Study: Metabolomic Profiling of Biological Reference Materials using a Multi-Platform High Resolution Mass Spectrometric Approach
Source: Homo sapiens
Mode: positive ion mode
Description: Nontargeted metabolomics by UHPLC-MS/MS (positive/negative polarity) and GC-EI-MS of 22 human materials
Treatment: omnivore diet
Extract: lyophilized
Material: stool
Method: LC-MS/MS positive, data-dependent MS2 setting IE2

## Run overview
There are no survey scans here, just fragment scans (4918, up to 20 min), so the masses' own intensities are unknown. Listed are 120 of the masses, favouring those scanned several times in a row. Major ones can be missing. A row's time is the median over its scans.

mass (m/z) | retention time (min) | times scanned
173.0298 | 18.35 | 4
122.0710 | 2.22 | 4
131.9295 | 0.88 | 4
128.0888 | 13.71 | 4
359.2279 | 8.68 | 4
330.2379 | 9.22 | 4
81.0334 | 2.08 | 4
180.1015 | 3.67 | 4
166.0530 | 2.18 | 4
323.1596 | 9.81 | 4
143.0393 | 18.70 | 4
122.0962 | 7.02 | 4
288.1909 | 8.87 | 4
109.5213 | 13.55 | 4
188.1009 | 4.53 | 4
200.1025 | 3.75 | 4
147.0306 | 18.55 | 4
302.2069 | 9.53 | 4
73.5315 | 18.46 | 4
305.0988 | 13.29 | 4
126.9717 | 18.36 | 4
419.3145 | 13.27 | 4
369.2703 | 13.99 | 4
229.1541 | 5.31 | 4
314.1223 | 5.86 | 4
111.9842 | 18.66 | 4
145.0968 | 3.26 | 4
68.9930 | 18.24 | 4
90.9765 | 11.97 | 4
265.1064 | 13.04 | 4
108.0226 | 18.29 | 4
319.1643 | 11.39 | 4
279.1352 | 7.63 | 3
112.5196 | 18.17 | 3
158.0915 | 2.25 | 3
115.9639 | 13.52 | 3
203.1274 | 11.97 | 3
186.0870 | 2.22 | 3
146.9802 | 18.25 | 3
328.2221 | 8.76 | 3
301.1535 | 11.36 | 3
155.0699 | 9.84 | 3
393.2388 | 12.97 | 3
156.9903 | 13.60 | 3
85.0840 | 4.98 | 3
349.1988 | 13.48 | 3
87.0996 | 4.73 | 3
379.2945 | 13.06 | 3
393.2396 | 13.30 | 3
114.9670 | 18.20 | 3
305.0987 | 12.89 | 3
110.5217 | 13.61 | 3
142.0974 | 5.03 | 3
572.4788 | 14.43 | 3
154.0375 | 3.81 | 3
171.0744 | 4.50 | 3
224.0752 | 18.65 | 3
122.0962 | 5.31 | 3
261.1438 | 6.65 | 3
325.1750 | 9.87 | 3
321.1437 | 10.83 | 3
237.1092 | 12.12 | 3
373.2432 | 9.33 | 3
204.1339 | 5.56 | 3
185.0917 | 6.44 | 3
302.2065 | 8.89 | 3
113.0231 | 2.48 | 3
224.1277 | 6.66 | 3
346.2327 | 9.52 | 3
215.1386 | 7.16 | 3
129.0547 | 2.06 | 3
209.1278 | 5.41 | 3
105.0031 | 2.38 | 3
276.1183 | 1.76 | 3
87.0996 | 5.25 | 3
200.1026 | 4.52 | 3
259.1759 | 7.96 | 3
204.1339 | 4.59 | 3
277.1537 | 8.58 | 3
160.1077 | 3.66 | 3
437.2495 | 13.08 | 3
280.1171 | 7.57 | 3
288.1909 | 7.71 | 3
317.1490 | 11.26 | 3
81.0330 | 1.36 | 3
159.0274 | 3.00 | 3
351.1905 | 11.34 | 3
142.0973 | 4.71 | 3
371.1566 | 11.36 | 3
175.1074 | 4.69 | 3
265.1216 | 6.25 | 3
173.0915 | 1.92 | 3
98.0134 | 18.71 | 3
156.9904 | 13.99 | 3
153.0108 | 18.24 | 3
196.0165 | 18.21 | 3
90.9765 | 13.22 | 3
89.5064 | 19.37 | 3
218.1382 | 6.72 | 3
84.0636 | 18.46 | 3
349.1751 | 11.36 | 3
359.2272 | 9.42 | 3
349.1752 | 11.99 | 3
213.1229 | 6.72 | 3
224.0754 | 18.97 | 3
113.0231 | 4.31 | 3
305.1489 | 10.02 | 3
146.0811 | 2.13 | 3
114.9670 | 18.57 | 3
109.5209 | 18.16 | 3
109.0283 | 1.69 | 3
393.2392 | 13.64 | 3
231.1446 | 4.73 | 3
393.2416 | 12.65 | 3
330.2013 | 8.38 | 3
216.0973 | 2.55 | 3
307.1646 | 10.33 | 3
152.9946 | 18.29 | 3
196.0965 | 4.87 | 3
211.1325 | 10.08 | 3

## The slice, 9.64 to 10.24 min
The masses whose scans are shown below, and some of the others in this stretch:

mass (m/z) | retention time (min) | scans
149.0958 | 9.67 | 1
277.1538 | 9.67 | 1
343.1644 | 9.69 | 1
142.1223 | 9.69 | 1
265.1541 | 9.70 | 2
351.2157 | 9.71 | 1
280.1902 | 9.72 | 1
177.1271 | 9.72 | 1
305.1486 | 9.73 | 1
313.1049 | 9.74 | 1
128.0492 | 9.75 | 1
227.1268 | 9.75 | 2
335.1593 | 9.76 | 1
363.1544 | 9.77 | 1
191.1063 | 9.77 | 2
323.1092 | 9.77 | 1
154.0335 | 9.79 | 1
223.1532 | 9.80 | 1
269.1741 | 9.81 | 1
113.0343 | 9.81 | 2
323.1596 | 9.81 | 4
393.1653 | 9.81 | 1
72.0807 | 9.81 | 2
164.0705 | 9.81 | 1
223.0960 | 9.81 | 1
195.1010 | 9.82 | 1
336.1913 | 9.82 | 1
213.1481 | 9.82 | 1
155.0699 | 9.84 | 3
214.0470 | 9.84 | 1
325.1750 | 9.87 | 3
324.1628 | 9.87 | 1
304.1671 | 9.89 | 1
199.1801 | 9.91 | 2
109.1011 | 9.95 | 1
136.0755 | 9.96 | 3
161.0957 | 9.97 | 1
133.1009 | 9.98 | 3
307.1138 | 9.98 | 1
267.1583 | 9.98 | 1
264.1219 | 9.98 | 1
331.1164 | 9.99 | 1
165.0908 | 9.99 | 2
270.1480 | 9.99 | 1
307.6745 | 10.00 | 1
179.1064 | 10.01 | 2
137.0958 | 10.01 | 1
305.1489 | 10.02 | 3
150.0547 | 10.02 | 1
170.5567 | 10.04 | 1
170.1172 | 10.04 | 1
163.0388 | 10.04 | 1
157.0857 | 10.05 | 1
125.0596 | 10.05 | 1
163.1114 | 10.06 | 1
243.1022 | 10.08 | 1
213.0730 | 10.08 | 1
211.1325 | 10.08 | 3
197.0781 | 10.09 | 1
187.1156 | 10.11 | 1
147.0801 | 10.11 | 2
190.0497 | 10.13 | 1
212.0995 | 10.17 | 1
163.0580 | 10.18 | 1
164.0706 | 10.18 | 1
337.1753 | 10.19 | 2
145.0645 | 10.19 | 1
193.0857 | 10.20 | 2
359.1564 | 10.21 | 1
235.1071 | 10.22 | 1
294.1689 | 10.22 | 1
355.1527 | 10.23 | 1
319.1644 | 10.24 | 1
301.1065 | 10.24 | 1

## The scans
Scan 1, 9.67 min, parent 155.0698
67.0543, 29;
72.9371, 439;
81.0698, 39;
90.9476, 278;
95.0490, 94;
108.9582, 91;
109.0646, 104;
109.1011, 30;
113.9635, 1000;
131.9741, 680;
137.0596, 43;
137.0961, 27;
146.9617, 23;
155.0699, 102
Ion formula C8H11O3+; adduct and structure open. Some main peaks are unassigned, so the spectrum may be mixed.

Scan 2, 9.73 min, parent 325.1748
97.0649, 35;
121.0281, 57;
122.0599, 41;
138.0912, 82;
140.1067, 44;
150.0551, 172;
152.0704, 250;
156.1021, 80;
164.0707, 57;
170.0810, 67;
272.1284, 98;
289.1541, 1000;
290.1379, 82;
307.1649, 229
Ion C16H25N2O5+, likely [M+H]+ of C16H24N2O5; structure open.
Peak formulas, by exact mass: 121.0281: C7H5O2+; 122.0599: C7H8NO+; 138.0912: C8H12NO+; 140.1067: C8H14NO+; 150.0551: C8H8NO2+; 152.0704: C8H10NO2+; 156.1021: C8H14NO2+; 164.0707: C9H10NO2+; 170.0810: C8H12NO3+; 272.1284: C16H18NO3+ (2 H2O + NH3 lost); 289.1541: C16H21N2O3+ (2 H2O lost); 290.1379: C16H20NO4+ (H2O + NH3 lost); 307.1649: C16H23N2O4+ (H2O lost)

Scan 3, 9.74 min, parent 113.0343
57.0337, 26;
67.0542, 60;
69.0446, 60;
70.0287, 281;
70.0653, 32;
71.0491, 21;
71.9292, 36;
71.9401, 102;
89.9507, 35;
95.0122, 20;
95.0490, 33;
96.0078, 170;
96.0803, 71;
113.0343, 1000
Tentatively Uracil, O=c1cc[nH]c(=O)[nH]1 (C4H4N2O2, [M+H]+).
Candidates for C4H4N2O2 [M+H]+, with the chance of each: Uracil, O=c1cc[nH]c(=O)[nH]1 (0.63); other (0.37)
Peak formulas, by exact mass: 57.0337: C3H5O+ (CN2O lost); 69.0446: C3H5N2+ (CO2 lost); 70.0287: C3H4NO+ (HNCO lost); 96.0078: C4H2NO2+ (NH3 lost); 113.0343: C4H5N2O2+ precursor

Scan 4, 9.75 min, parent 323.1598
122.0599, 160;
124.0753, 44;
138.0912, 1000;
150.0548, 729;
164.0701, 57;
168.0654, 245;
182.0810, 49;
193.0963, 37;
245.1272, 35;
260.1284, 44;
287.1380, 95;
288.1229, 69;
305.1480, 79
Tentative composition C16H23N2O5+. A better scan would help confirm this.
Peak formulas, by exact mass: 122.0599: C7H8NO+; 124.0753: C7H10NO+; 138.0912: C8H12NO+; 150.0548: C8H8NO2+; 164.0701: C9H10NO2+; 168.0654: C8H10NO3+; 182.0810: C9H12NO3+; 260.1284: C15H18NO3+ (CH5NO2 lost); 287.1380: C16H19N2O3+ (2 H2O lost); 288.1229: C16H18NO4+ (H2O + NH3 lost)

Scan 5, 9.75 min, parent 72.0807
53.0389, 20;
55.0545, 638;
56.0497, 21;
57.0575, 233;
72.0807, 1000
Ion C4H10N+, likely [M+H]+ of C4H9N; structure open.
Candidates, with the chance of each: Pyrrolidine, C1CCNC1 as [M+H]+ (0.38); 1-amino-2-methylpropan-2-ol, CC(C)(O)CN as [M+H-H2O]+ (0.05); other (0.57)
Peak formulas, by exact mass: 55.0545: C4H7+ (NH3 lost); 72.0807: C4H10N+ precursor

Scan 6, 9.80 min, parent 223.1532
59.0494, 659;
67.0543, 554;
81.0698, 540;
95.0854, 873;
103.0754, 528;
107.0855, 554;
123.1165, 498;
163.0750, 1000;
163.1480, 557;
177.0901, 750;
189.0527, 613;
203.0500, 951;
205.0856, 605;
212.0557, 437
Low-mass fragments fit 163.1480 C12H19+, 123.1165 C9H15+, 107.0855 C8H11+, 103.0754 C5H11O2+, 95.0854 C7H11+, 81.0698 C6H9+, 67.0543 C5H7+, 59.0494 C3H7O+.

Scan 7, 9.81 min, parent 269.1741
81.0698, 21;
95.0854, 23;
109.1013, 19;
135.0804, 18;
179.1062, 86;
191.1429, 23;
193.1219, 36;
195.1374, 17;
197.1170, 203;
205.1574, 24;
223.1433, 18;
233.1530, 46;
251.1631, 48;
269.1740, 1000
Ion formula C15H25O4+; adduct and structure open.
Peak formulas, by exact mass: 81.0698: C6H9+; 95.0854: C7H11+; 109.1013: C8H13+; 135.0804: C9H11O+; 179.1062: C11H15O2+ (C4H10O2 lost); 191.1429: C13H19O+ (C2H6O3 lost); 193.1219: C12H17O2+ (C3H8O2 lost); 195.1374: C12H19O2+ (C3H6O2 lost); 197.1170: C11H17O3+ (C4H8O lost); 205.1574: C14H21O+ (CH2O2 + H2O lost); 233.1530: C15H21O2+ (2 H2O lost); 251.1631: C15H23O3+ (H2O lost); 269.1740: C15H25O4+ precursor

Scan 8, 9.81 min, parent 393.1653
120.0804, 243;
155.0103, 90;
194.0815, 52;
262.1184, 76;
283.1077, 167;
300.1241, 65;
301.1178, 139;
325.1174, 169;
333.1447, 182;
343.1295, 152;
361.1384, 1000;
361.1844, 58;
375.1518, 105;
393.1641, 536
Ion C19H25N2O7+, likely [M+H]+ of C19H24N2O7; structure open. A better scan would help confirm this.
Peak formulas, by exact mass: 120.0804: C8H10N+; 194.0815: C10H12NO3+; 283.1077: C16H15N2O3+; 301.1178: C16H17N2O4+ (C3H8O3 lost); 325.1174: C18H17N2O4+; 333.1447: C17H21N2O5+ (C2H4O2 lost); 361.1384: C18H21N2O6+ (CH4O lost); 393.1641: C19H25N2O7+ precursor

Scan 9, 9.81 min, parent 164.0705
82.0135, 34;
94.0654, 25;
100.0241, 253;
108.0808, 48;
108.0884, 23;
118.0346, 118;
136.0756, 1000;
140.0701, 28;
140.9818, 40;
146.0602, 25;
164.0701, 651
Ion formula C9H10NO2+; adduct and structure open. A better scan would help confirm this.
Peak formulas, by exact mass: 108.0808: C7H10N+ (C2O2 lost); 136.0756: C8H10NO+ (CO lost); 164.0701: C9H10NO2+ precursor

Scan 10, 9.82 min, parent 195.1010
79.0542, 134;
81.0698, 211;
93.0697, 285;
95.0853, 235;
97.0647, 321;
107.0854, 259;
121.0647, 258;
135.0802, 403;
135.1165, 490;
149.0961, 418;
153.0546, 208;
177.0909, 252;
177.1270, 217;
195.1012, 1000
Ion formula C11H15O3+; adduct and structure open.
Peak formulas, by exact mass: 79.0542: C6H7+; 81.0698: C6H9+; 93.0697: C7H9+; 95.0853: C7H11+; 97.0647: C6H9O+ (C5H6O2 lost); 107.0854: C8H11+ (C3H4O3 lost); 121.0647: C8H9O+ (C3H6O2 lost); 135.0802: C9H11O+ (C2H4O2 lost); 149.0961: C10H13O+ (CH2O2 lost); 153.0546: C8H9O3+ (C3H6 lost); 177.0909: C11H13O2+ (H2O lost); 195.1012: C11H15O3+ precursor

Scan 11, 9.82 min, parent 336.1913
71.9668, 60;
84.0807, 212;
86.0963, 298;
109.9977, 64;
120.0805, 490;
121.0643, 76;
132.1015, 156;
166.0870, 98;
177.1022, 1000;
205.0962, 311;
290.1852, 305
Ion C17H26N3O4+, likely [M+H]+ of C17H25N3O4; structure open.
Candidates for C17H25N3O4 [M+H]+, with the chance of each: Gly-Phe-Leu, CC(C)CC(NC(=O)C(Cc1ccccc1)NC(=O)CN)C(=O)O (0.20); Gly-Phe-Ile, CCC(C)C(NC(=O)C(Cc1ccccc1)NC(=O)CN)C(=O)O (0.06); Phe-Gly-Leu, CC(C)CC(NC(=O)CNC(=O)C(N)Cc1ccccc1)C(=O)O (0.03); other (0.71)
Peak formulas, by exact mass: 84.0807: C5H10N+; 86.0963: C5H12N+; 109.9977: C3N3O2+; 120.0805: C8H10N+; 121.0643: C8H9O+; 132.1015: C6H14NO2+; 166.0870: C9H12NO2+; 177.1022: C10H13N2O+; 205.0962: C11H13N2O2+; 290.1852: C16H24N3O2+ (CH2O2 lost)

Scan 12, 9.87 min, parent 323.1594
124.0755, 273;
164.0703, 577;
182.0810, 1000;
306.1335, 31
Tentative composition C16H23N2O5+.
Peak formulas, by exact mass: 124.0755: C7H10NO+; 164.0703: C9H10NO2+; 182.0810: C9H12NO3+

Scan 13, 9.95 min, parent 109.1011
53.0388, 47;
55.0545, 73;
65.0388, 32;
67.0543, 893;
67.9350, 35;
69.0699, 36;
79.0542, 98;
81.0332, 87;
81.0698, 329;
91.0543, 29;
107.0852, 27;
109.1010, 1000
Ion formula C8H13+; adduct and structure open.
Peak formulas, by exact mass: 53.0388: C4H5+ (C4H8 lost); 55.0545: C4H7+ (C4H6 lost); 67.0543: C5H7+ (C3H6 lost); 69.0699: C5H9+ (C3H4 lost); 79.0542: C6H7+ (C2H6 lost); 81.0698: C6H9+ (C2H4 lost); 109.1010: C8H13+ precursor

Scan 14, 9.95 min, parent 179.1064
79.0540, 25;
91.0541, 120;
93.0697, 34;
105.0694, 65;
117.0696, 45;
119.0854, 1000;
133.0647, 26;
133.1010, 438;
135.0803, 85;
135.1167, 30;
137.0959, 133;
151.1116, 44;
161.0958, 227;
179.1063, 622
Ion C11H15O2+, likely [M+H]+ of C11H14O2; structure open.
Peak formulas, by exact mass: 91.0541: C7H7+ (C4H8O2 lost); 105.0694: C8H9+ (C3H6O2 lost); 117.0696: C9H9+ (C2H6O2 lost); 119.0854: C9H11+ (C2H4O2 lost); 133.1010: C10H13+ (CH2O2 lost); 135.0803: C9H11O+ (C2H4O lost); 137.0959: C9H13O+ (C2H2O lost); 151.1116: C10H15O+ (CO lost); 161.0958: C11H13O+ (H2O lost); 179.1063: C11H15O2+ precursor

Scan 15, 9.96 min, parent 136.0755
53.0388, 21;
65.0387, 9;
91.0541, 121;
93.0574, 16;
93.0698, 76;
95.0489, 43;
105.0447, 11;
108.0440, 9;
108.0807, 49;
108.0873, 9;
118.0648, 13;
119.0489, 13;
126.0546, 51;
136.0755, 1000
Ion formula C8H10NO+; adduct and structure open.
Peak formulas, by exact mass: 53.0388: C4H5+ (C4H5NO lost); 65.0387: C5H5+ (C3H5NO lost); 91.0541: C7H7+ (CH3NO lost); 93.0698: C7H9+ (HNCO lost); 95.0489: C6H7O+ (C2H3N lost); 108.0440: C6H6NO+ (C2H4 lost); 108.0807: C7H10N+ (CO lost); 118.0648: C8H8N+ (H2O lost); 119.0489: C8H7O+ (NH3 lost); 136.0755: C8H10NO+ precursor

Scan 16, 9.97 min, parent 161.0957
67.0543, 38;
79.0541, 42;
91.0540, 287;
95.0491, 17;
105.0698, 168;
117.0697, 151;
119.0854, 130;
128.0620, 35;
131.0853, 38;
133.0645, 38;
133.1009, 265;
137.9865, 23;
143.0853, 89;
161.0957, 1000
Comes out with scan 14, and together they fit one molecule, C11H14O2, as [M+H]+ there and [M+H-H2O]+ here. So this ion is probably C11H13O+.
Peak formulas, by exact mass: 67.0543: C5H7+ (C6H6O lost); 79.0541: C6H7+ (C5H6O lost); 91.0540: C7H7+ (C4H6O lost); 95.0491: C6H7O+ (C5H6 lost); 105.0698: C8H9+ (C3H4O lost); 117.0697: C9H9+ (C2H4O lost); 119.0854: C9H11+ (C2H2O lost); 128.0620: C10H8+•; 131.0853: C10H11+ (CH2O lost); 133.0645: C9H9O+ (C2H4 lost); 133.1009: C10H13+ (CO lost); 143.0853: C11H11+ (H2O lost); 161.0957: C11H13O+ precursor

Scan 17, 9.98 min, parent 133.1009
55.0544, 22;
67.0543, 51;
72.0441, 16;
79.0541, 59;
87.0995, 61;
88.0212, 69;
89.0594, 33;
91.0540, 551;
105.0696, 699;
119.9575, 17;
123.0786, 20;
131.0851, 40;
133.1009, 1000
Ion formula C10H13+; adduct and structure open.
Peak formulas, by exact mass: 67.0543: C5H7+ (C5H6 lost); 79.0541: C6H7+ (C4H6 lost); 91.0540: C7H7+ (C3H6 lost); 105.0696: C8H9+ (C2H4 lost); 133.1009: C10H13+ precursor

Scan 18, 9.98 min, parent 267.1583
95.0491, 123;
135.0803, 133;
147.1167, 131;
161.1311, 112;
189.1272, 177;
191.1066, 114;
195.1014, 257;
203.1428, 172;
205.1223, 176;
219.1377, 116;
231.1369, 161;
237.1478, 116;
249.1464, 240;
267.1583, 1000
Ion formula C15H23O4+; adduct and structure open.
Peak formulas, by exact mass: 95.0491: C6H7O+; 135.0803: C9H11O+; 147.1167: C11H15+; 189.1272: C13H17O+ (C2H6O3 lost); 191.1066: C12H15O2+ (C3H8O2 lost); 195.1014: C11H15O3+ (C4H8O lost); 203.1428: C14H19O+ (CH2O2 + H2O lost); 205.1223: C13H17O2+ (C2H6O2 lost); 219.1377: C14H19O2+ (CH4O2 lost); 231.1369: C15H19O2+ (2 H2O lost); 237.1478: C14H21O3+ (CH2O lost); 267.1583: C15H23O4+ precursor

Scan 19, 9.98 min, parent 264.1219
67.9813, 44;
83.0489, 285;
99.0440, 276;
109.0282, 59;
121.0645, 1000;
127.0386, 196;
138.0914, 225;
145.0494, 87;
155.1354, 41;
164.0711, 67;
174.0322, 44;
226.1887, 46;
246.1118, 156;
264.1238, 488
Ion C14H18NO4+, likely [M+H]+ of C14H17NO4; structure open. Likely class: Phenols.
Peak formulas, by exact mass: 83.0489: C5H7O+; 99.0440: C5H7O2+; 109.0282: C6H5O2+; 121.0645: C8H9O+; 127.0386: C6H7O3+; 138.0914: C8H12NO+; 145.0494: C6H9O4+; 164.0711: C9H10NO2+; 246.1118: C14H16NO3+ (H2O lost); 264.1238: C14H18NO4+ precursor

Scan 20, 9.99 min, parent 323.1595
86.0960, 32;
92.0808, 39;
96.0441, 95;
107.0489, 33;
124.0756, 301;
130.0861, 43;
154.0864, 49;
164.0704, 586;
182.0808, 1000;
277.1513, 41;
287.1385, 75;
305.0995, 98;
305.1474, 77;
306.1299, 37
Tentative composition C16H23N2O5+.
Peak formulas, by exact mass: 96.0441: C5H6NO+; 124.0756: C7H10NO+; 130.0861: C6H12NO2+; 154.0864: C8H12NO2+; 164.0704: C9H10NO2+; 182.0808: C9H12NO3+; 287.1385: C16H19N2O3+ (2 H2O lost)

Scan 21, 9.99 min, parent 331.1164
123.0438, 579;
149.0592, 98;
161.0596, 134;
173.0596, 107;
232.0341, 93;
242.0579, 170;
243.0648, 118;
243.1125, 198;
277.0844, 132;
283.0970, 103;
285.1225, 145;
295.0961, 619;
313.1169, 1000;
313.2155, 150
Neutral losses: 2 H2O to 295.0961, 3 H2O to 277.0844. Low-mass fragments fit 123.0438 C7H7O2+.

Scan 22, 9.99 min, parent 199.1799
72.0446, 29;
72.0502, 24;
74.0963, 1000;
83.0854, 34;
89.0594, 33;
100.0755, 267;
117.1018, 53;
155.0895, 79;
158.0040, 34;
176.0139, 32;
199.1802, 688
Ion C11H23N2O+, likely [M+H]+ of C11H22N2O; structure open. Likely class: Organic carbonic acids and derivatives.
Candidates for C11H22N2O [M+H]+, with the chance of each: 3-cyclohexyl-1,1-diethylurea, CCN(CC)C(=O)NC1CCCCC1 (0.20); other (0.80)
Peak formulas, by exact mass: 74.0963: C4H12N+; 100.0755: C5H10NO+ (C6H13N lost); 117.1018: C5H13N2O+ (C6H10 lost); 199.1802: C11H23N2O+ precursor

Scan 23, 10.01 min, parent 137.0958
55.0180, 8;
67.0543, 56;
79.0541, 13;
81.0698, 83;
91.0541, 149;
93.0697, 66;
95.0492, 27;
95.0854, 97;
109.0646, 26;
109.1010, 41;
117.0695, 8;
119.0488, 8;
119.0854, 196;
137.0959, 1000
Ion formula C9H13O+; adduct and structure open.
Peak formulas, by exact mass: 55.0180: C3H3O+ (C6H10 lost); 67.0543: C5H7+ (C4H6O lost); 79.0541: C6H7+ (C3H6O lost); 81.0698: C6H9+ (C3H4O lost); 91.0541: C7H7+ (C2H6O lost); 93.0697: C7H9+ (C2H4O lost); 95.0492: C6H7O+ (C3H6 lost); 95.0854: C7H11+ (C2H2O lost); 109.0646: C7H9O+ (C2H4 lost); 109.1010: C8H13+ (CO lost); 119.0854: C9H11+ (H2O lost); 137.0959: C9H13O+ precursor

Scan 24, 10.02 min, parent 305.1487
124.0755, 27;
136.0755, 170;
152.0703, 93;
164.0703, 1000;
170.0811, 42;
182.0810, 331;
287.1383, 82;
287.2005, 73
Ion formula C16H21N2O4+; adduct and structure open. Likely class: Pyridines and derivatives.
Peak formulas, by exact mass: 136.0755: C8H10NO+; 152.0703: C8H10NO2+; 164.0703: C9H10NO2+; 170.0811: C8H12NO3+; 182.0810: C9H12NO3+; 287.1383: C16H19N2O3+ (H2O lost)

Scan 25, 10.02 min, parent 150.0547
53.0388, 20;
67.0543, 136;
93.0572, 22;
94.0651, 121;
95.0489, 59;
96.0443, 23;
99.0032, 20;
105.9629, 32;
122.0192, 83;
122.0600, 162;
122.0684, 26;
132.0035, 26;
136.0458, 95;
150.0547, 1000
Ion formula C8H8NO2+; adduct and structure open.
Candidates for C8H9NO3 [M+H-H2O]+, with the chance of each: Pyridoxal, Cc1ncc(CO)c(C=O)c1O (0.39); other (0.61)
Peak formulas, by exact mass: 53.0388: C4H5+ (C4H3NO2 lost); 67.0543: C5H7+ (C3HNO2 lost); 93.0572: C6H7N+•; 94.0651: C6H8N+ (C2O2 lost); 95.0489: C6H7O+ (C2HNO lost); 96.0443: C5H6NO+ (C3H2O lost); 122.0600: C7H8NO+ (CO lost); 150.0547: C8H8NO2+ precursor

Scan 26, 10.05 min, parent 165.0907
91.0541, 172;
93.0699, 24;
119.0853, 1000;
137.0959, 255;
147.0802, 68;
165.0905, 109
Ion formula C10H13O2+; adduct and structure open.
Peak formulas, by exact mass: 91.0541: C7H7+ (C3H6O2 lost); 119.0853: C9H11+ (CH2O2 lost); 137.0959: C9H13O+ (CO lost); 147.0802: C10H11O+ (H2O lost); 165.0905: C10H13O2+ precursor

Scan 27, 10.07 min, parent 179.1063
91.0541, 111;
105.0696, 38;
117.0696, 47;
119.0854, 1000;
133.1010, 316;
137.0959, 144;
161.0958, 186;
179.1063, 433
Ion formula C11H15O2+; adduct and structure open.
Peak formulas, by exact mass: 91.0541: C7H7+ (C4H8O2 lost); 117.0696: C9H9+ (C2H6O2 lost); 119.0854: C9H11+ (C2H4O2 lost); 133.1010: C10H13+ (CH2O2 lost); 137.0959: C9H13O+ (C2H2O lost); 161.0958: C11H13O+ (H2O lost); 179.1063: C11H15O2+ precursor

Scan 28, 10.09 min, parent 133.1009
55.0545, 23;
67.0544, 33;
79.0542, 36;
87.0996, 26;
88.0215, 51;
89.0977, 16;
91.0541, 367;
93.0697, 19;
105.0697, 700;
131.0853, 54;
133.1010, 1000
Ion formula C10H13+; adduct and structure open. Possibly formed in the source.
Peak formulas, by exact mass: 67.0544: C5H7+ (C5H6 lost); 79.0542: C6H7+ (C4H6 lost); 91.0541: C7H7+ (C3H6 lost); 105.0697: C8H9+ (C2H4 lost); 133.1010: C10H13+ precursor

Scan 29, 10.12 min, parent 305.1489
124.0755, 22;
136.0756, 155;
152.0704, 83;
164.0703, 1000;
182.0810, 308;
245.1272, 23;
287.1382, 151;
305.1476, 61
Ion formula C16H21N2O4+; adduct and structure open. Likely class: Pyridines and derivatives.
Peak formulas, by exact mass: 136.0756: C8H10NO+; 152.0704: C8H10NO2+; 164.0703: C9H10NO2+; 182.0810: C9H12NO3+; 287.1382: C16H19N2O3+ (H2O lost); 305.1476: C16H21N2O4+ precursor

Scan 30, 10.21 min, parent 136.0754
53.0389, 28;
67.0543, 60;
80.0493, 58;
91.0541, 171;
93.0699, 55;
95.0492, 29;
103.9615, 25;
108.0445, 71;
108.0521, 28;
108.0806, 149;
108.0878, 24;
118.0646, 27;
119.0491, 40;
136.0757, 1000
Ion formula C8H10NO+; adduct and structure open.
Peak formulas, by exact mass: 53.0389: C4H5+ (C4H5NO lost); 67.0543: C5H7+ (C3H3NO lost); 80.0493: C5H6N+ (C3H4O lost); 91.0541: C7H7+ (CH3NO lost); 93.0699: C7H9+ (HNCO lost); 95.0492: C6H7O+ (C2H3N lost); 108.0445: C6H6NO+ (C2H4 lost); 108.0806: C7H10N+ (CO lost); 118.0646: C8H8N+ (H2O lost); 119.0491: C8H7O+ (NH3 lost); 136.0757: C8H10NO+ precursor

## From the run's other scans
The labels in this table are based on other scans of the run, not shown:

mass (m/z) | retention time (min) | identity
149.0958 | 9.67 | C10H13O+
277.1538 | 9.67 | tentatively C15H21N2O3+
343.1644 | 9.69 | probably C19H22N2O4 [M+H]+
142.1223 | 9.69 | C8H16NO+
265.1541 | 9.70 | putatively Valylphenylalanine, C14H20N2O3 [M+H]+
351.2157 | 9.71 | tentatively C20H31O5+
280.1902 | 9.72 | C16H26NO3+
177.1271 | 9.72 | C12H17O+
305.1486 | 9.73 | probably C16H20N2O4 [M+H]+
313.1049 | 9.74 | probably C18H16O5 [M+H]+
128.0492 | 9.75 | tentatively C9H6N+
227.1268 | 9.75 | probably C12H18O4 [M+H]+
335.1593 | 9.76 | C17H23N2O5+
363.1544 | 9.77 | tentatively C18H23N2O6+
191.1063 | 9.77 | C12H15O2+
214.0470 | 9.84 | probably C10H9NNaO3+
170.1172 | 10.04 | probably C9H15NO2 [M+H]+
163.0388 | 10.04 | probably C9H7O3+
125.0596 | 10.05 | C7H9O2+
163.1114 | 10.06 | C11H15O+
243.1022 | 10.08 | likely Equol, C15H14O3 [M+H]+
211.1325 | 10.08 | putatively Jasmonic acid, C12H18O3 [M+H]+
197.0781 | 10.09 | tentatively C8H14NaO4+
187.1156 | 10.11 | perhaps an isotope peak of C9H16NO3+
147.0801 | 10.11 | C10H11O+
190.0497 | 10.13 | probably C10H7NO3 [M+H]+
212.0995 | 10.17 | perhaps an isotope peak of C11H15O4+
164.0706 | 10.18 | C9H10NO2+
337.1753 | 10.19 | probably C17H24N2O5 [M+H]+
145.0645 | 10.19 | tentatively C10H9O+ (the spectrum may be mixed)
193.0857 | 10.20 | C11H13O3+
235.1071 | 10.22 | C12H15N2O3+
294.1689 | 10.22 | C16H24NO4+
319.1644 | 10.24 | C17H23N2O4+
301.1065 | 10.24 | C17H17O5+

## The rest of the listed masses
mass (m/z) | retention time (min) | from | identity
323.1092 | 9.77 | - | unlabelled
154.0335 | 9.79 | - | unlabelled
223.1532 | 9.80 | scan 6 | unlabelled
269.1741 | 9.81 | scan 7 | C15H25O4+
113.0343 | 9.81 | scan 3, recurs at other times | tentatively Uracil, C4H4N2O2 [M+H]+ (perhaps background, or a peak's tail)
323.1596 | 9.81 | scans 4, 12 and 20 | tentatively C16H23N2O5+
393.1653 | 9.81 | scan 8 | probably C19H24N2O7 [M+H]+
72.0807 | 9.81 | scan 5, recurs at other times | probably C4H9N [M+H]+ (perhaps background, or a peak's tail)
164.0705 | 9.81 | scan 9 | probably C9H10NO2+
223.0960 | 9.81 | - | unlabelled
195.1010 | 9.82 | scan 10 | C11H15O3+
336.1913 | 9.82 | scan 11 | probably C17H25N3O4 [M+H]+
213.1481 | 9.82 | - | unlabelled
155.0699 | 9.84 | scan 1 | probably C8H11O3+ (the spectrum may be mixed)
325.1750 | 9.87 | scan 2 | probably C16H24N2O5 [M+H]+
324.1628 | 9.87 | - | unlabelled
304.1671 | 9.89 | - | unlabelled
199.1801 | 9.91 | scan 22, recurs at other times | probably C11H22N2O [M+H]+ (perhaps background, or a peak's tail)
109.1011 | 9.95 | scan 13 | C8H13+
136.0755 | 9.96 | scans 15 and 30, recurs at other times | C8H10NO+ (perhaps background, or a peak's tail)
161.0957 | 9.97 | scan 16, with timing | probably [M+H-H2O]+ of the molecule that gives 179.1064 (C11H14O2)
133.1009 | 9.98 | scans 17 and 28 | C10H13+
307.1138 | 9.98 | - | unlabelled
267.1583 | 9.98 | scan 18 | C15H23O4+
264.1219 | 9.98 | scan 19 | probably C14H17NO4 [M+H]+
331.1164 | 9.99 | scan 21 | unlabelled
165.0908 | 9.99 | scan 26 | C10H13O2+
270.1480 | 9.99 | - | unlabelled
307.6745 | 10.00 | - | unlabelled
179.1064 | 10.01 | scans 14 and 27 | probably C11H14O2 [M+H]+
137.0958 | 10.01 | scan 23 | C9H13O+
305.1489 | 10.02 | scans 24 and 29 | C16H21N2O4+
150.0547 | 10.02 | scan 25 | C8H8NO2+
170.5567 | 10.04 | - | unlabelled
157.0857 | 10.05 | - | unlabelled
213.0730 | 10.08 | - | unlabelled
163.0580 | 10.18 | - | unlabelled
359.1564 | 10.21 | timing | probably [M+Na]+ of the molecule that gives 337.1753 (C17H24N2O5)
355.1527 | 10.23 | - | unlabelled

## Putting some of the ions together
- At 10.01 min, 2 masses probably come from one molecule, C11H14O2: 179.1064 [M+H]+ and 161.0957 [M+H-H2O]+.
- At 10.19 min, 2 masses probably come from one molecule, C17H24N2O5: 337.1753 [M+H]+ and 359.1564 [M+Na]+.